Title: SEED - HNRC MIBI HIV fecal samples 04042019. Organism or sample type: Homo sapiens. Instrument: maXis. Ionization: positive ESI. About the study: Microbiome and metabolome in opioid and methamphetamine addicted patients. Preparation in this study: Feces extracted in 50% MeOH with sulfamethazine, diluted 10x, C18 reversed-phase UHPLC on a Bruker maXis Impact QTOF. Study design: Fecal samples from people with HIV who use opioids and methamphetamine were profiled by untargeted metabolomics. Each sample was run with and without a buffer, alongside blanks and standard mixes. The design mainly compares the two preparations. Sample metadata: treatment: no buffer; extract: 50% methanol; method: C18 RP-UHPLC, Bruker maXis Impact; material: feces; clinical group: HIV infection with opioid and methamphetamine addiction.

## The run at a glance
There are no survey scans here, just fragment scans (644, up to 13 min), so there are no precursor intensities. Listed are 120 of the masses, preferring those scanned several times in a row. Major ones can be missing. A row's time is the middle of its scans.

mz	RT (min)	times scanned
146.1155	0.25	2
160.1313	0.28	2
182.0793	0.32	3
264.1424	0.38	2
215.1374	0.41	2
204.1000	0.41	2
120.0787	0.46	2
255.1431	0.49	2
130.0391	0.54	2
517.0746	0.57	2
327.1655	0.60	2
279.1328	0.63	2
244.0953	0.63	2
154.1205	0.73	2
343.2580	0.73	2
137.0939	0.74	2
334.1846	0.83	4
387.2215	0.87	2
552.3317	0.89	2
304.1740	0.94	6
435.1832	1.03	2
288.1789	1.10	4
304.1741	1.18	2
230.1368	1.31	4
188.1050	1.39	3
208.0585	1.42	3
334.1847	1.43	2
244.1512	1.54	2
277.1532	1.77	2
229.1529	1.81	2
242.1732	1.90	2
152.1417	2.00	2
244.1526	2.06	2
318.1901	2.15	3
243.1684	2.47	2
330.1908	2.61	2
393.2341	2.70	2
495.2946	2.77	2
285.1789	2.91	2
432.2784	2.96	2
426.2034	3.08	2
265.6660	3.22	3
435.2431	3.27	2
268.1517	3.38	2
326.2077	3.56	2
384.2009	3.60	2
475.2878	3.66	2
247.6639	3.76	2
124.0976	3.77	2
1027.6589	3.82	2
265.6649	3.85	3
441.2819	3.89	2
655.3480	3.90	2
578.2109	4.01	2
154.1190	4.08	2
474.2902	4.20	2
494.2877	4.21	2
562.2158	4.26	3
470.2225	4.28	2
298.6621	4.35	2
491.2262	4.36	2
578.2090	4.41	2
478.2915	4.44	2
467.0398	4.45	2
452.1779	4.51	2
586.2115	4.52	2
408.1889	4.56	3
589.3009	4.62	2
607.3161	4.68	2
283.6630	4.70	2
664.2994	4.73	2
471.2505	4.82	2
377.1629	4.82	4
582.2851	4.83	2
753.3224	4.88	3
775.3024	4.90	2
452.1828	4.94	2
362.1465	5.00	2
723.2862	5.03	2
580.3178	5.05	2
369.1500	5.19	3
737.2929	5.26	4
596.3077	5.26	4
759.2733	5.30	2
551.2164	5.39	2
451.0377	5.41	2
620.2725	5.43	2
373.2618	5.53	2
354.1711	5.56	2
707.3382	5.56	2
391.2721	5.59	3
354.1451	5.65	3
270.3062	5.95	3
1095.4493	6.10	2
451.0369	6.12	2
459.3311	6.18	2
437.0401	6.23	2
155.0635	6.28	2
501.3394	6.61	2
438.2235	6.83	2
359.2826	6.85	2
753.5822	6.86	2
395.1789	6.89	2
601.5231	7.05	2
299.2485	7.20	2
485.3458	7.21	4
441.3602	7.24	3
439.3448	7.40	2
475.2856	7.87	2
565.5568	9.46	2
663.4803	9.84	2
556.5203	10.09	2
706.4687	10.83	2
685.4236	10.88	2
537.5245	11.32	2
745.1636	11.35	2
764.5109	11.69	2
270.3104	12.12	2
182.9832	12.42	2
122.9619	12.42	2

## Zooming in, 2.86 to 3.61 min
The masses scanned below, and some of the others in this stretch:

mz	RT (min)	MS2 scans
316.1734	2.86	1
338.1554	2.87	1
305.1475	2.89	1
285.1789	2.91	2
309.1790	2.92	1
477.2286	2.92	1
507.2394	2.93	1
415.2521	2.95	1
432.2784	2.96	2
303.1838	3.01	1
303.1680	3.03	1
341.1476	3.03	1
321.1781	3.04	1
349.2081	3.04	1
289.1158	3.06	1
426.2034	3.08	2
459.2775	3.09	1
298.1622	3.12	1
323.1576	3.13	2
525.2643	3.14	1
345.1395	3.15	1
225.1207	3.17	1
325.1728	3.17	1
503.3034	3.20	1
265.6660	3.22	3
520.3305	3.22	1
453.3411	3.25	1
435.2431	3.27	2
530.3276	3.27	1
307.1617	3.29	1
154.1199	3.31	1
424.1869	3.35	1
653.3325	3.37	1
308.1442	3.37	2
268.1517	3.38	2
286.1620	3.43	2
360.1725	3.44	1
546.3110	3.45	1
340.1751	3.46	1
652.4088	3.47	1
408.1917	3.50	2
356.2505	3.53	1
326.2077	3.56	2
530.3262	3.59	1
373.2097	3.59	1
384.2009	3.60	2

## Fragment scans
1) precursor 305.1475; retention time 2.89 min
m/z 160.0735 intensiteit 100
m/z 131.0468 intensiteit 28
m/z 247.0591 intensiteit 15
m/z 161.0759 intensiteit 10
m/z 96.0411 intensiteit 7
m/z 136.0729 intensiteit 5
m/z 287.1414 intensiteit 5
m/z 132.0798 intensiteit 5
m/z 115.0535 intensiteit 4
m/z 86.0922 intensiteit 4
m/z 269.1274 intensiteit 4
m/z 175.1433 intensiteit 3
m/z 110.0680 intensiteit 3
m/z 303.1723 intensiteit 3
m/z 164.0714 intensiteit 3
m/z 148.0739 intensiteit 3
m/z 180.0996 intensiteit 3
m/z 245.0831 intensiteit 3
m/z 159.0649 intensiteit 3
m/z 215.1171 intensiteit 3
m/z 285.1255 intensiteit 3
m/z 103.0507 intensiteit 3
Likely formula C16H20N2O4 ([M+H]+, ion C16H21N2O4+). This scan alone may not settle the call.
Peaks: 132.0798: C9H10N+

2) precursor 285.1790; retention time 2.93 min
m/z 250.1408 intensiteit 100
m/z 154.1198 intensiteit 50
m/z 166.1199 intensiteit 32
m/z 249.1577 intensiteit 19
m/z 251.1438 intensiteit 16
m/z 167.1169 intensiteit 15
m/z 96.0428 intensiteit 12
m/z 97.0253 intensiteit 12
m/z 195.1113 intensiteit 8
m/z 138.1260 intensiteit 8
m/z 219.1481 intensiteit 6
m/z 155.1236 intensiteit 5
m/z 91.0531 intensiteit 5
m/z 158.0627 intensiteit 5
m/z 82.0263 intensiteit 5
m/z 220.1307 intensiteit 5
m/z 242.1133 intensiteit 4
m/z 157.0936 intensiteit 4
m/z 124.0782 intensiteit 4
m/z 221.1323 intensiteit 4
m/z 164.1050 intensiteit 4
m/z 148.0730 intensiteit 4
Best ion formula, uncertain: C14H25N2O4+. This ion alone may not settle the call.

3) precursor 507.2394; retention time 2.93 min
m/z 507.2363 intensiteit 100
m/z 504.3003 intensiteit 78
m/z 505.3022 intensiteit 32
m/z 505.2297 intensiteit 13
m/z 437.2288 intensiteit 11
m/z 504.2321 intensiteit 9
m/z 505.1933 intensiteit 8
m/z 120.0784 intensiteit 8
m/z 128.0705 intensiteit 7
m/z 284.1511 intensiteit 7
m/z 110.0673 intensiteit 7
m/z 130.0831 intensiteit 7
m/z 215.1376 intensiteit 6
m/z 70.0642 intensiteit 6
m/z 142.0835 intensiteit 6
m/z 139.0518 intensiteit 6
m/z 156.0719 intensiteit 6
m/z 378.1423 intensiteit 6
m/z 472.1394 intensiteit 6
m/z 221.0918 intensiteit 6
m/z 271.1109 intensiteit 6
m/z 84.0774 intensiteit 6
By mass alone: 70.0642 C4H8N+.

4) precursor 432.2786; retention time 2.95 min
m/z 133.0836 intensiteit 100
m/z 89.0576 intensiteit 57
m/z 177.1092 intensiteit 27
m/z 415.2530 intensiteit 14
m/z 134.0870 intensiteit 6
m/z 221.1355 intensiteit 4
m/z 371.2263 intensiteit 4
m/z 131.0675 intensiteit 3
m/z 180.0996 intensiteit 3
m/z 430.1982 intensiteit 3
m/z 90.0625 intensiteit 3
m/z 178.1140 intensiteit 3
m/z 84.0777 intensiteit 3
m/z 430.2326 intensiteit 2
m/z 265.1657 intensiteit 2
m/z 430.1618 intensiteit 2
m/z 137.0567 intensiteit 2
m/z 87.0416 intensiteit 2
Best ion formula, uncertain: C18H42NO10+. This scan alone may not settle the call. Some main peaks are unassigned, so the spectrum may be mixed.

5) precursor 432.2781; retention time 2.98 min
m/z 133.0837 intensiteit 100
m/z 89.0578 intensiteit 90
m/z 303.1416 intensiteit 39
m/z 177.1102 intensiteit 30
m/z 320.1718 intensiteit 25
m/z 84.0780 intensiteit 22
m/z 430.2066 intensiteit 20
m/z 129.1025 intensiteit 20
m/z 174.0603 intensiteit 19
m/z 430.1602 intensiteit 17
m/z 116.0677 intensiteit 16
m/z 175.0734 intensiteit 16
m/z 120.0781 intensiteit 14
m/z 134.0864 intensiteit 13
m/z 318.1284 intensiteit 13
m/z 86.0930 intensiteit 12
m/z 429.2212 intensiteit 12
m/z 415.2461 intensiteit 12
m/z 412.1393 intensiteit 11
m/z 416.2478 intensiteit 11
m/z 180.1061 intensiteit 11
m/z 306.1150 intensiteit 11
Best ion formula, uncertain: C18H42NO10+. This scan alone may not settle the call. Some main peaks are unassigned, so the spectrum may be mixed.

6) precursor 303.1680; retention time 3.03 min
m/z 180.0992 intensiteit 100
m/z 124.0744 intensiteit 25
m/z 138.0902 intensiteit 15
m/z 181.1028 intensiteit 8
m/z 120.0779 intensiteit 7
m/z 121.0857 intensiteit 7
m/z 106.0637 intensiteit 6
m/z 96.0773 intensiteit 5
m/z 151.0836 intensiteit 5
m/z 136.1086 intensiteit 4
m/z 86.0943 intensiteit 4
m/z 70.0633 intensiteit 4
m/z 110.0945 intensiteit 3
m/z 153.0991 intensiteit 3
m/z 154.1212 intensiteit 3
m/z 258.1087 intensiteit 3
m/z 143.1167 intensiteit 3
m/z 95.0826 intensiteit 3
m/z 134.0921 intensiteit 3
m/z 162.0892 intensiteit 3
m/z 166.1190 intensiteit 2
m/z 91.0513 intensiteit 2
Best ion formula, uncertain: C17H23N2O3+. This scan alone may not settle the call. Some main peaks are unassigned, so the spectrum may be mixed.

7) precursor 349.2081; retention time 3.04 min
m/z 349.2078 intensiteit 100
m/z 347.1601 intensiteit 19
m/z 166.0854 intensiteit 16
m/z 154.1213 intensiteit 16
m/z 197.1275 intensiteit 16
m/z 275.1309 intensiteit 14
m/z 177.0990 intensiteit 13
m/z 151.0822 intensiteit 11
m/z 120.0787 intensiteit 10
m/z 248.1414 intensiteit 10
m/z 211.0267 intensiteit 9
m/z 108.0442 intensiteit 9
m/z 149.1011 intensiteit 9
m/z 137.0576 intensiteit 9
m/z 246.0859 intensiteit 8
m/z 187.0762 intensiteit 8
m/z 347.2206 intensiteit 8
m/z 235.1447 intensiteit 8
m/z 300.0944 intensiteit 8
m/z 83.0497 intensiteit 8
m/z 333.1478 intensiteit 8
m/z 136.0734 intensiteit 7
Best ion formula, uncertain: C17H30N2NaO4+. This ion alone may not settle the call.
Peaks: 83.0497: C5H7O+; 108.0442: C6H6NO+; 120.0787: C6H11NNa+; 136.0734: C6H11NNaO+; 137.0576: C6H10NaO2+; 166.0854: C9H12NO2+; 177.0990: C8H14N2NaO+; 187.0762: C12H11O2+; 349.2078: C17H30N2NaO4+ precursor

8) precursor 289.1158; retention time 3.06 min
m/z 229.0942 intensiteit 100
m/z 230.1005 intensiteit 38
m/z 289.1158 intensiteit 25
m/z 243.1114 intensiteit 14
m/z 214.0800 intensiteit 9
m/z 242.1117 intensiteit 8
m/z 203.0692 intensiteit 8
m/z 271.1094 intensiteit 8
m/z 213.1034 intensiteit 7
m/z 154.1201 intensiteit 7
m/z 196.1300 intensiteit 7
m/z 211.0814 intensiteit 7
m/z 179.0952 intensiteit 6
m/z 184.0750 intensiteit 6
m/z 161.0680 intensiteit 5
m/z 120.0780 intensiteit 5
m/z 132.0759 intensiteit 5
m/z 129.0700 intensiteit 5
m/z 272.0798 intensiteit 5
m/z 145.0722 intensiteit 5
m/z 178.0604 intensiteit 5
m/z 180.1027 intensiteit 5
Neutral losses: CH2O2 to 243.1114, C2H4O2 to 229.0942. By mass alone: 129.0700 C10H9+.

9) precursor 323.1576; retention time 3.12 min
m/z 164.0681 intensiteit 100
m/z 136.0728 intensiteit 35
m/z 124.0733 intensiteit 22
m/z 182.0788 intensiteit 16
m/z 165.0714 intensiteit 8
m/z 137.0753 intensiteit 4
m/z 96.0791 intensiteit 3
Best ion formula, uncertain: C16H23N2O5+.

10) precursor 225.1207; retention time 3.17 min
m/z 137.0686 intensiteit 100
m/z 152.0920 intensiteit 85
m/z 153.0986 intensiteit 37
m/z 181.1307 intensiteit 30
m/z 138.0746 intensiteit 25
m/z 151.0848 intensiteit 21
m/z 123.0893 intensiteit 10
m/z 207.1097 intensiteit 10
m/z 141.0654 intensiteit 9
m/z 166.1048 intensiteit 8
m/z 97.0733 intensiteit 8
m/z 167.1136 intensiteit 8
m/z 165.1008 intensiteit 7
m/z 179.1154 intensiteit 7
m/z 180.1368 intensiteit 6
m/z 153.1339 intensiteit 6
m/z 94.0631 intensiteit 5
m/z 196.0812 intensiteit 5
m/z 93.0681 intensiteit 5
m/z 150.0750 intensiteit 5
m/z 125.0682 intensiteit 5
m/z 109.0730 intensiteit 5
Neutral losses: H2O to 207.1097, CO2 to 181.1307. Tentative formulas, best first: C9H18N2NaO3+ 0.11.

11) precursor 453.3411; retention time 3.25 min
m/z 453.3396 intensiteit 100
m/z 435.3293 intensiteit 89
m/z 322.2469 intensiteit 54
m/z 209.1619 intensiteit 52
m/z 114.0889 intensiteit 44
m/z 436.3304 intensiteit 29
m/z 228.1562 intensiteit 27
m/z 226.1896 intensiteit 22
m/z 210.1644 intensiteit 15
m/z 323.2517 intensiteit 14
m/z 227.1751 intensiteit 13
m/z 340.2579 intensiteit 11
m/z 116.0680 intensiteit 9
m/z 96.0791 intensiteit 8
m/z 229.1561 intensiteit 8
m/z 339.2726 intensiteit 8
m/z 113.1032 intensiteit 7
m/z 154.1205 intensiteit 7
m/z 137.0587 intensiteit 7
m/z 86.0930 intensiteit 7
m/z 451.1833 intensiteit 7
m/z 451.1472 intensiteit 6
Composition C24H45N4O4+; not identified further.
Peaks: 137.0587: C8H9O2+; 209.1619: C7H21N4O3+; 226.1896: C12H24N3O+; 227.1751: C12H23N2O2+; 229.1561: C11H21N2O3+; 322.2469: C18H32N3O2+; 339.2726: C18H35N4O2+; 340.2579: C18H34N3O3+; 435.3293: C24H43N4O3+ loss of H2O; 453.3396: C24H45N4O4+ precursor

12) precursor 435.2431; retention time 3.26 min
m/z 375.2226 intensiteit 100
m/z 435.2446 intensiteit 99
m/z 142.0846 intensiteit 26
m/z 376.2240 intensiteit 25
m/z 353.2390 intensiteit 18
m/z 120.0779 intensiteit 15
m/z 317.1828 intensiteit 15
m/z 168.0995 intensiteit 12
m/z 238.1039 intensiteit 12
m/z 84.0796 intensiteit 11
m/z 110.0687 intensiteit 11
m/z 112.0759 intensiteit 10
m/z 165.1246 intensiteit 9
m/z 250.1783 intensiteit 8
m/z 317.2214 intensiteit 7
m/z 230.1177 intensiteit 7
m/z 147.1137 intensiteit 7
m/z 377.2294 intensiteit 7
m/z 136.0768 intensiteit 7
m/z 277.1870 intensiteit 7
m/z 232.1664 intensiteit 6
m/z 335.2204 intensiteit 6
Neutral losses: C2H4O2 to 375.2226. By mass alone: 84.0796 C5H10N+.

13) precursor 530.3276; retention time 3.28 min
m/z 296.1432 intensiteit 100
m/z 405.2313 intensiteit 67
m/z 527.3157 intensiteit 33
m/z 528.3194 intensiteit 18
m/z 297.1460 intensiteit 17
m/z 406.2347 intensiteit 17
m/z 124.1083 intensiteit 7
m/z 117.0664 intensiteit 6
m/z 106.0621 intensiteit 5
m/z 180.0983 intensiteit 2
Likely formula C29H41F2N5O2 ([M+H]+, ion C29H42F2N5O2+). Class: Tropane alkaloids.
Candidates for C29H41F2N5O2 [M+H]+, with the chance of each: Cc1nnc(C(C)C)n1C1CC2CCC(C1)N2CCC(NC(=O)C1CCC(F)(F)C(O)C1)c1ccccc1, p=0.13; Cc1nnc(C(C)C)n1C1CC2CCC(C1)N2CCC(NC(=O)C1CCC(F)(F)CC1O)c1ccccc1, p=0.08; 4-Hydroxyphenyl Maraviroc, Cc1nnc(C(C)C)n1C1CC2CCC(C1)N2CCC(NC(=O)C1CCC(F)(F)CC1)c1ccc(O)cc1, p=0.06; none of these, p=0.73
Peaks: 117.0664: C4H9N2O2+

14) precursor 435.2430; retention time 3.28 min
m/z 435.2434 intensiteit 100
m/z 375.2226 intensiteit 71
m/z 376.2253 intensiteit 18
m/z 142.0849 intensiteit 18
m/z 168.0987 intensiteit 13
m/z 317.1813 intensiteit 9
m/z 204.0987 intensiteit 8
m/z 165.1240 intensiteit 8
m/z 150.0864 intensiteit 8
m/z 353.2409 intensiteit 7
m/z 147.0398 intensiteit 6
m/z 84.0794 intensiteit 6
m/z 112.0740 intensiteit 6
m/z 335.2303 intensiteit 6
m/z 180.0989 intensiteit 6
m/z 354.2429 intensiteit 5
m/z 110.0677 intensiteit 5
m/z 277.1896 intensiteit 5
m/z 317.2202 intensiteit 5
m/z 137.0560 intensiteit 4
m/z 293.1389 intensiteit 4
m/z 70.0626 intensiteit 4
Neutral losses: C2H4O2 to 375.2226. By mass alone: 84.0794 C5H10N+.

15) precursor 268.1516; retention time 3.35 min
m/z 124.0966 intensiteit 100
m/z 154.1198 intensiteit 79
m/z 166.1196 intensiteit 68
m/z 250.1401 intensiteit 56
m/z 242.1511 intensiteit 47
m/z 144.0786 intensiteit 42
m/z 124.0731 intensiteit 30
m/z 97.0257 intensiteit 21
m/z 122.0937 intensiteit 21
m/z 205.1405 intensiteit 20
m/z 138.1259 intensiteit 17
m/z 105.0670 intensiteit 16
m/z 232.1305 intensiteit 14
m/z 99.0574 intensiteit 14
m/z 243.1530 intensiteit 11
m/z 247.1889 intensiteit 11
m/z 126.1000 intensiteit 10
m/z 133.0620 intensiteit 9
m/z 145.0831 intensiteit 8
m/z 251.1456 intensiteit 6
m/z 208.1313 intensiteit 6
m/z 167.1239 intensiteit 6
Best ion formula, uncertain: C12H23NNaO4+.
Candidates for C12H23NO4 [M+Na]+, with the chance of each: 3-hydroxy-N-(1-hydroxy-4-methylpentan-2-yl)-5-oxohexanamide, CC(=O)CC(O)CC(=O)NC(CO)CC(C)C, p=0.07; 3-hydroxy-N-(1-hydroxy-3-methylpentan-2-yl)-5-oxohexanamide, CCC(C)C(CO)NC(=O)CC(O)CC(C)=O, p=0.04; none of these, p=0.89
Peaks: 97.0257: C3H6NaO2+; 122.0937: C6H13NNa+; 124.0731: C5H11NNaO+; 133.0620: C7H10NaO+; 138.1259: C7H17NNa+; 154.1198: C7H17NNaO+; 166.1196: C8H17NNaO+; 208.1313: C10H19NNaO2+ loss of C2H4O2; 250.1401: C12H21NNaO3+ loss of H2O

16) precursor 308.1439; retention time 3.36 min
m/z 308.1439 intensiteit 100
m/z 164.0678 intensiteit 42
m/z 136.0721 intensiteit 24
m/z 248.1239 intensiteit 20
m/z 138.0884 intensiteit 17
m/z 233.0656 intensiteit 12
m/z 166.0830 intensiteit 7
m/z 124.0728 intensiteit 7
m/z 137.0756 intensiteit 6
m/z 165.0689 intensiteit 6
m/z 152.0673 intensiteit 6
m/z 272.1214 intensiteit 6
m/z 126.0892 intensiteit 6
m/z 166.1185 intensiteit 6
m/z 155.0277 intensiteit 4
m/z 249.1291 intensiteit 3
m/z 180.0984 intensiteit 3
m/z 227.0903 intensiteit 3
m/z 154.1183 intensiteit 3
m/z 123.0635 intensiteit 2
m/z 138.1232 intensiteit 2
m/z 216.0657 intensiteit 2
Best ion formula, uncertain: C14H23NNaO5+. This scan alone may not settle the call.
Peaks: 124.0728: C5H11NNaO+; 126.0892: C5H13NNaO+; 136.0721: C6H11NNaO+; 138.0884: C6H13NNaO+; 152.0673: C6H11NNaO2+; 164.0678: C7H11NNaO2+; 166.0830: C7H13NNaO2+; 180.0984: C8H15NNaO2+; 248.1239: C12H19NNaO3+ loss of C2H4O2; 308.1439: C14H23NNaO5+ precursor

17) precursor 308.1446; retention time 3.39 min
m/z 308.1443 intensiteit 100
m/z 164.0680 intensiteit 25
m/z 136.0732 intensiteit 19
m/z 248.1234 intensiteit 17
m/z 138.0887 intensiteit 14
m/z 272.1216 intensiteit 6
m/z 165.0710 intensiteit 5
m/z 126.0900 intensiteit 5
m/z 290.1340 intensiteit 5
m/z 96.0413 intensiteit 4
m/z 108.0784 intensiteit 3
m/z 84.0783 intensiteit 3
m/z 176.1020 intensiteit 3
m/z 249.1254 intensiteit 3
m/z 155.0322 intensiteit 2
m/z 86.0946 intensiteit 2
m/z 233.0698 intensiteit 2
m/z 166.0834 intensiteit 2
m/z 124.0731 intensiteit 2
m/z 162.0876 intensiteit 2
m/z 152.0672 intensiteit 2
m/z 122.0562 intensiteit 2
Best ion formula, uncertain: C14H23NNaO5+. This scan alone may not settle the call.
Peaks: 96.0413: C3H7NNaO+; 108.0784: C5H11NNa+; 122.0562: C5H9NNaO+; 124.0731: C5H11NNaO+; 136.0732: C6H11NNaO+; 138.0887: C6H13NNaO+; 152.0672: C6H11NNaO2+; 155.0322: C5H8NaO4+; 162.0876: C8H13NNaO+; 164.0680: C7H11NNaO2+; 166.0834: C7H13NNaO2+; 248.1234: C12H19NNaO3+ loss of C2H4O2; 290.1340: C14H21NNaO4+ loss of H2O; 308.1443: C14H23NNaO5+ precursor

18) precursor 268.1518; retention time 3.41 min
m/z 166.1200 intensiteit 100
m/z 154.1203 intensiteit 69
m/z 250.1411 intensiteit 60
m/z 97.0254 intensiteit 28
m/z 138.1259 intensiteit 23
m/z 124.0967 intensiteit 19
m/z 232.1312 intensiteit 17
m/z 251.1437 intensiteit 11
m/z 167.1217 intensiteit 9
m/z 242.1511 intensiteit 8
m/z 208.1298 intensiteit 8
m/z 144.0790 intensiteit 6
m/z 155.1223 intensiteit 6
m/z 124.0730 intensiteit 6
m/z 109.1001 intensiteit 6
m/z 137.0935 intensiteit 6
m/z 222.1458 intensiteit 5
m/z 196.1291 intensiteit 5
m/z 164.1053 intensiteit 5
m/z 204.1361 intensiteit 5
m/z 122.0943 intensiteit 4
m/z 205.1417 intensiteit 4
Neutral losses: H2O to 250.1411, 2 H2O to 232.1312. Tentative formulas, best first: C12H23NNaO4+ 0.26.

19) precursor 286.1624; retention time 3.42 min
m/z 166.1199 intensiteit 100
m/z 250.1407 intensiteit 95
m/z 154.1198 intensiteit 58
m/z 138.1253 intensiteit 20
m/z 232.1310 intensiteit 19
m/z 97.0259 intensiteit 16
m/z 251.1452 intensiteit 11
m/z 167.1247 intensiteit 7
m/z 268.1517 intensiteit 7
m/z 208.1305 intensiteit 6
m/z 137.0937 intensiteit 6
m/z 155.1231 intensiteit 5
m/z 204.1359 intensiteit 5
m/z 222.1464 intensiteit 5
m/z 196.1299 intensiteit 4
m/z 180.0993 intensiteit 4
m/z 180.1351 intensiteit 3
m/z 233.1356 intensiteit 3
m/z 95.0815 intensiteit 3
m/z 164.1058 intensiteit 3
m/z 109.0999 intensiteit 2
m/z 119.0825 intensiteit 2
Neutral losses: 2 H2O to 250.1407, 3 H2O to 232.1310, C5H8O4 to 154.1198. Tentative formulas, best first: C12H25NNaO5+ 0.18.

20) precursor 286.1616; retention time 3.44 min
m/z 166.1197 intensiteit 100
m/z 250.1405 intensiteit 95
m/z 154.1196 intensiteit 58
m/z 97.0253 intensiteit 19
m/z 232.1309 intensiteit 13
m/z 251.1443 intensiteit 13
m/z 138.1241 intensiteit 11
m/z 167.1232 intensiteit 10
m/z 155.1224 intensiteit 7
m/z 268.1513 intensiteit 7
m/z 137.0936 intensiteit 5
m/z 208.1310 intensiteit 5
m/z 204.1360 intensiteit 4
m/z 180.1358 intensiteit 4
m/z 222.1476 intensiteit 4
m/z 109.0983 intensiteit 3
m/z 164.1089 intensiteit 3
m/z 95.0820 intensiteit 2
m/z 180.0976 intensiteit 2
Neutral losses: 2 H2O to 250.1405, 3 H2O to 232.1309, C5H8O4 to 154.1196. Tentative formulas, best first: C12H25NNaO5+ 0.11.

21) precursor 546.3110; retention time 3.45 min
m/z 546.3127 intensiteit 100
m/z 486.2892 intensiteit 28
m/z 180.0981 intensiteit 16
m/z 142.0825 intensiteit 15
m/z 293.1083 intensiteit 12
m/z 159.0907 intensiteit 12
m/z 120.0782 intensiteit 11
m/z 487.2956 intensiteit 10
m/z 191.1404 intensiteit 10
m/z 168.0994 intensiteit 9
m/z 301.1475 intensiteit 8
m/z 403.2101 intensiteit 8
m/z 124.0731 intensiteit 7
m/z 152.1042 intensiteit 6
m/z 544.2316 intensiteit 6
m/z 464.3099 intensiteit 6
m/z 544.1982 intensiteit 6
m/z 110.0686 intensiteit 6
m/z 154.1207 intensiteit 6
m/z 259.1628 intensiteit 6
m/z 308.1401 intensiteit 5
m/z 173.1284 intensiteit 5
Neutral losses: C2H4O2 to 486.2892.

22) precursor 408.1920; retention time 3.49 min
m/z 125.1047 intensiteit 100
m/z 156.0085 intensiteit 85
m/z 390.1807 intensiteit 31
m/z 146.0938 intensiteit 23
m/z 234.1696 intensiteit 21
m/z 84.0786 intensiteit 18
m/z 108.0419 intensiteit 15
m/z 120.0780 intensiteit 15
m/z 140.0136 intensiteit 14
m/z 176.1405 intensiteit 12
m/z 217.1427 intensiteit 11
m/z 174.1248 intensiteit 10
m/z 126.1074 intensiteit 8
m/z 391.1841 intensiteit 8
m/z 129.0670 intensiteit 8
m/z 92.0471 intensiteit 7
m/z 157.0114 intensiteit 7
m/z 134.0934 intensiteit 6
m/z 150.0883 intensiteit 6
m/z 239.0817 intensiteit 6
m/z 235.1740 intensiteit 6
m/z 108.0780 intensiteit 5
Best ion formula, uncertain: C20H30N3O4S+. Class: Benzene and substituted derivatives. This scan alone may not settle the call.
Peaks: 129.0670: C5H9N2O2+; 217.1427: C11H21O4+; 234.1696: C11H24NO4+; 390.1807: C20H28N3O3S+ loss of H2O

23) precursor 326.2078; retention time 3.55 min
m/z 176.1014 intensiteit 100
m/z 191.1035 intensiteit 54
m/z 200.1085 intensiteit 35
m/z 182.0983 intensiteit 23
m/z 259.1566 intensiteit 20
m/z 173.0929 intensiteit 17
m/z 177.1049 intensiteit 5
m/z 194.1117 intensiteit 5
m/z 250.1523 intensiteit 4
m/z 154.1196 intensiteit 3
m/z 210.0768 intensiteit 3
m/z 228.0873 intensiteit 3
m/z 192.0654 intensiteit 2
Tentative formulas, best first: C16H28N3O4+ 0.59. If right, neutral C16H27N3O4, [M+H]+. Under C16H28N3O4+: assigned ions: 200.1085 C13H14NO+, 194.1117 C6H16N3O4+, 191.1035 C7H15N2O4+, 176.1014 C6H14N3O3+, 173.0929 C7H13N2O3+.

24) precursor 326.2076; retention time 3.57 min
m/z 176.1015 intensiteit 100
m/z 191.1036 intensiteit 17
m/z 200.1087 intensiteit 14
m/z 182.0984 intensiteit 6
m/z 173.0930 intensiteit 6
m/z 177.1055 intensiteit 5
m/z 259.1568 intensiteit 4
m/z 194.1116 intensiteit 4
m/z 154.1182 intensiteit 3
Tentative formulas, best first: C16H28N3O4+ 0.51. If right, neutral C16H27N3O4, [M+H]+. Under C16H28N3O4+: assigned ions: 191.1036 C7H15N2O4+, 176.1015 C6H14N3O3+, 173.0930 C7H13N2O3+.

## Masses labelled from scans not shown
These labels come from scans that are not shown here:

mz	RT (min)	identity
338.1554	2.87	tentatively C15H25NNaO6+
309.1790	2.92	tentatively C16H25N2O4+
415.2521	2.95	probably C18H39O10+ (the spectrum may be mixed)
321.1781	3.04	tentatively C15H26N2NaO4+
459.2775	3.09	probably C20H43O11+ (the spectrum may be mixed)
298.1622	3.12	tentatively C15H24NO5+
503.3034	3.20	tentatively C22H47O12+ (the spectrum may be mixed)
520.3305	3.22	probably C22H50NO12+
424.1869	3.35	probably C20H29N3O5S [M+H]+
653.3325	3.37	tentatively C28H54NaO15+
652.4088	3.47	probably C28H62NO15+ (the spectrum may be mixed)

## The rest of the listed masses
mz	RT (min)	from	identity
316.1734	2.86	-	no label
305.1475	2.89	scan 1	probably C16H20N2O4 [M+H]+
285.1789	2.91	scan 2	tentatively C14H25N2O4+
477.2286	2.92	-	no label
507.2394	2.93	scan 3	no label
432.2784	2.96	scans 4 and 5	tentatively C18H42NO10+ (the spectrum may be mixed)
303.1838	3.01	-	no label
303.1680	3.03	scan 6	tentatively C17H23N2O3+ (the spectrum may be mixed)
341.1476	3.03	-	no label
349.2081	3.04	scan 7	tentatively C17H30N2NaO4+
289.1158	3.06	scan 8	no label
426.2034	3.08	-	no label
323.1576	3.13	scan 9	tentatively C16H23N2O5+
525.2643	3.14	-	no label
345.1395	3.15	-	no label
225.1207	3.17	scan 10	no label
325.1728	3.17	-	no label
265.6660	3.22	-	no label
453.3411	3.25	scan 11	C24H45N4O4+
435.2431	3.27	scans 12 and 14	no label
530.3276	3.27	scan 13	probably C29H41F2N5O2 [M+H]+
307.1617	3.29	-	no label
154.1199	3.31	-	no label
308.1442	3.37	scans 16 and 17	tentatively C14H23NNaO5+
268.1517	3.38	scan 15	tentatively C12H23NNaO4+
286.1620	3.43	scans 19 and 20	no label
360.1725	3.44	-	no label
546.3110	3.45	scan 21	no label
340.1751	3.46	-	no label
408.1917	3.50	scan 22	tentatively C20H30N3O4S+
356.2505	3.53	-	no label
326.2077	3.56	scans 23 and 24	no label
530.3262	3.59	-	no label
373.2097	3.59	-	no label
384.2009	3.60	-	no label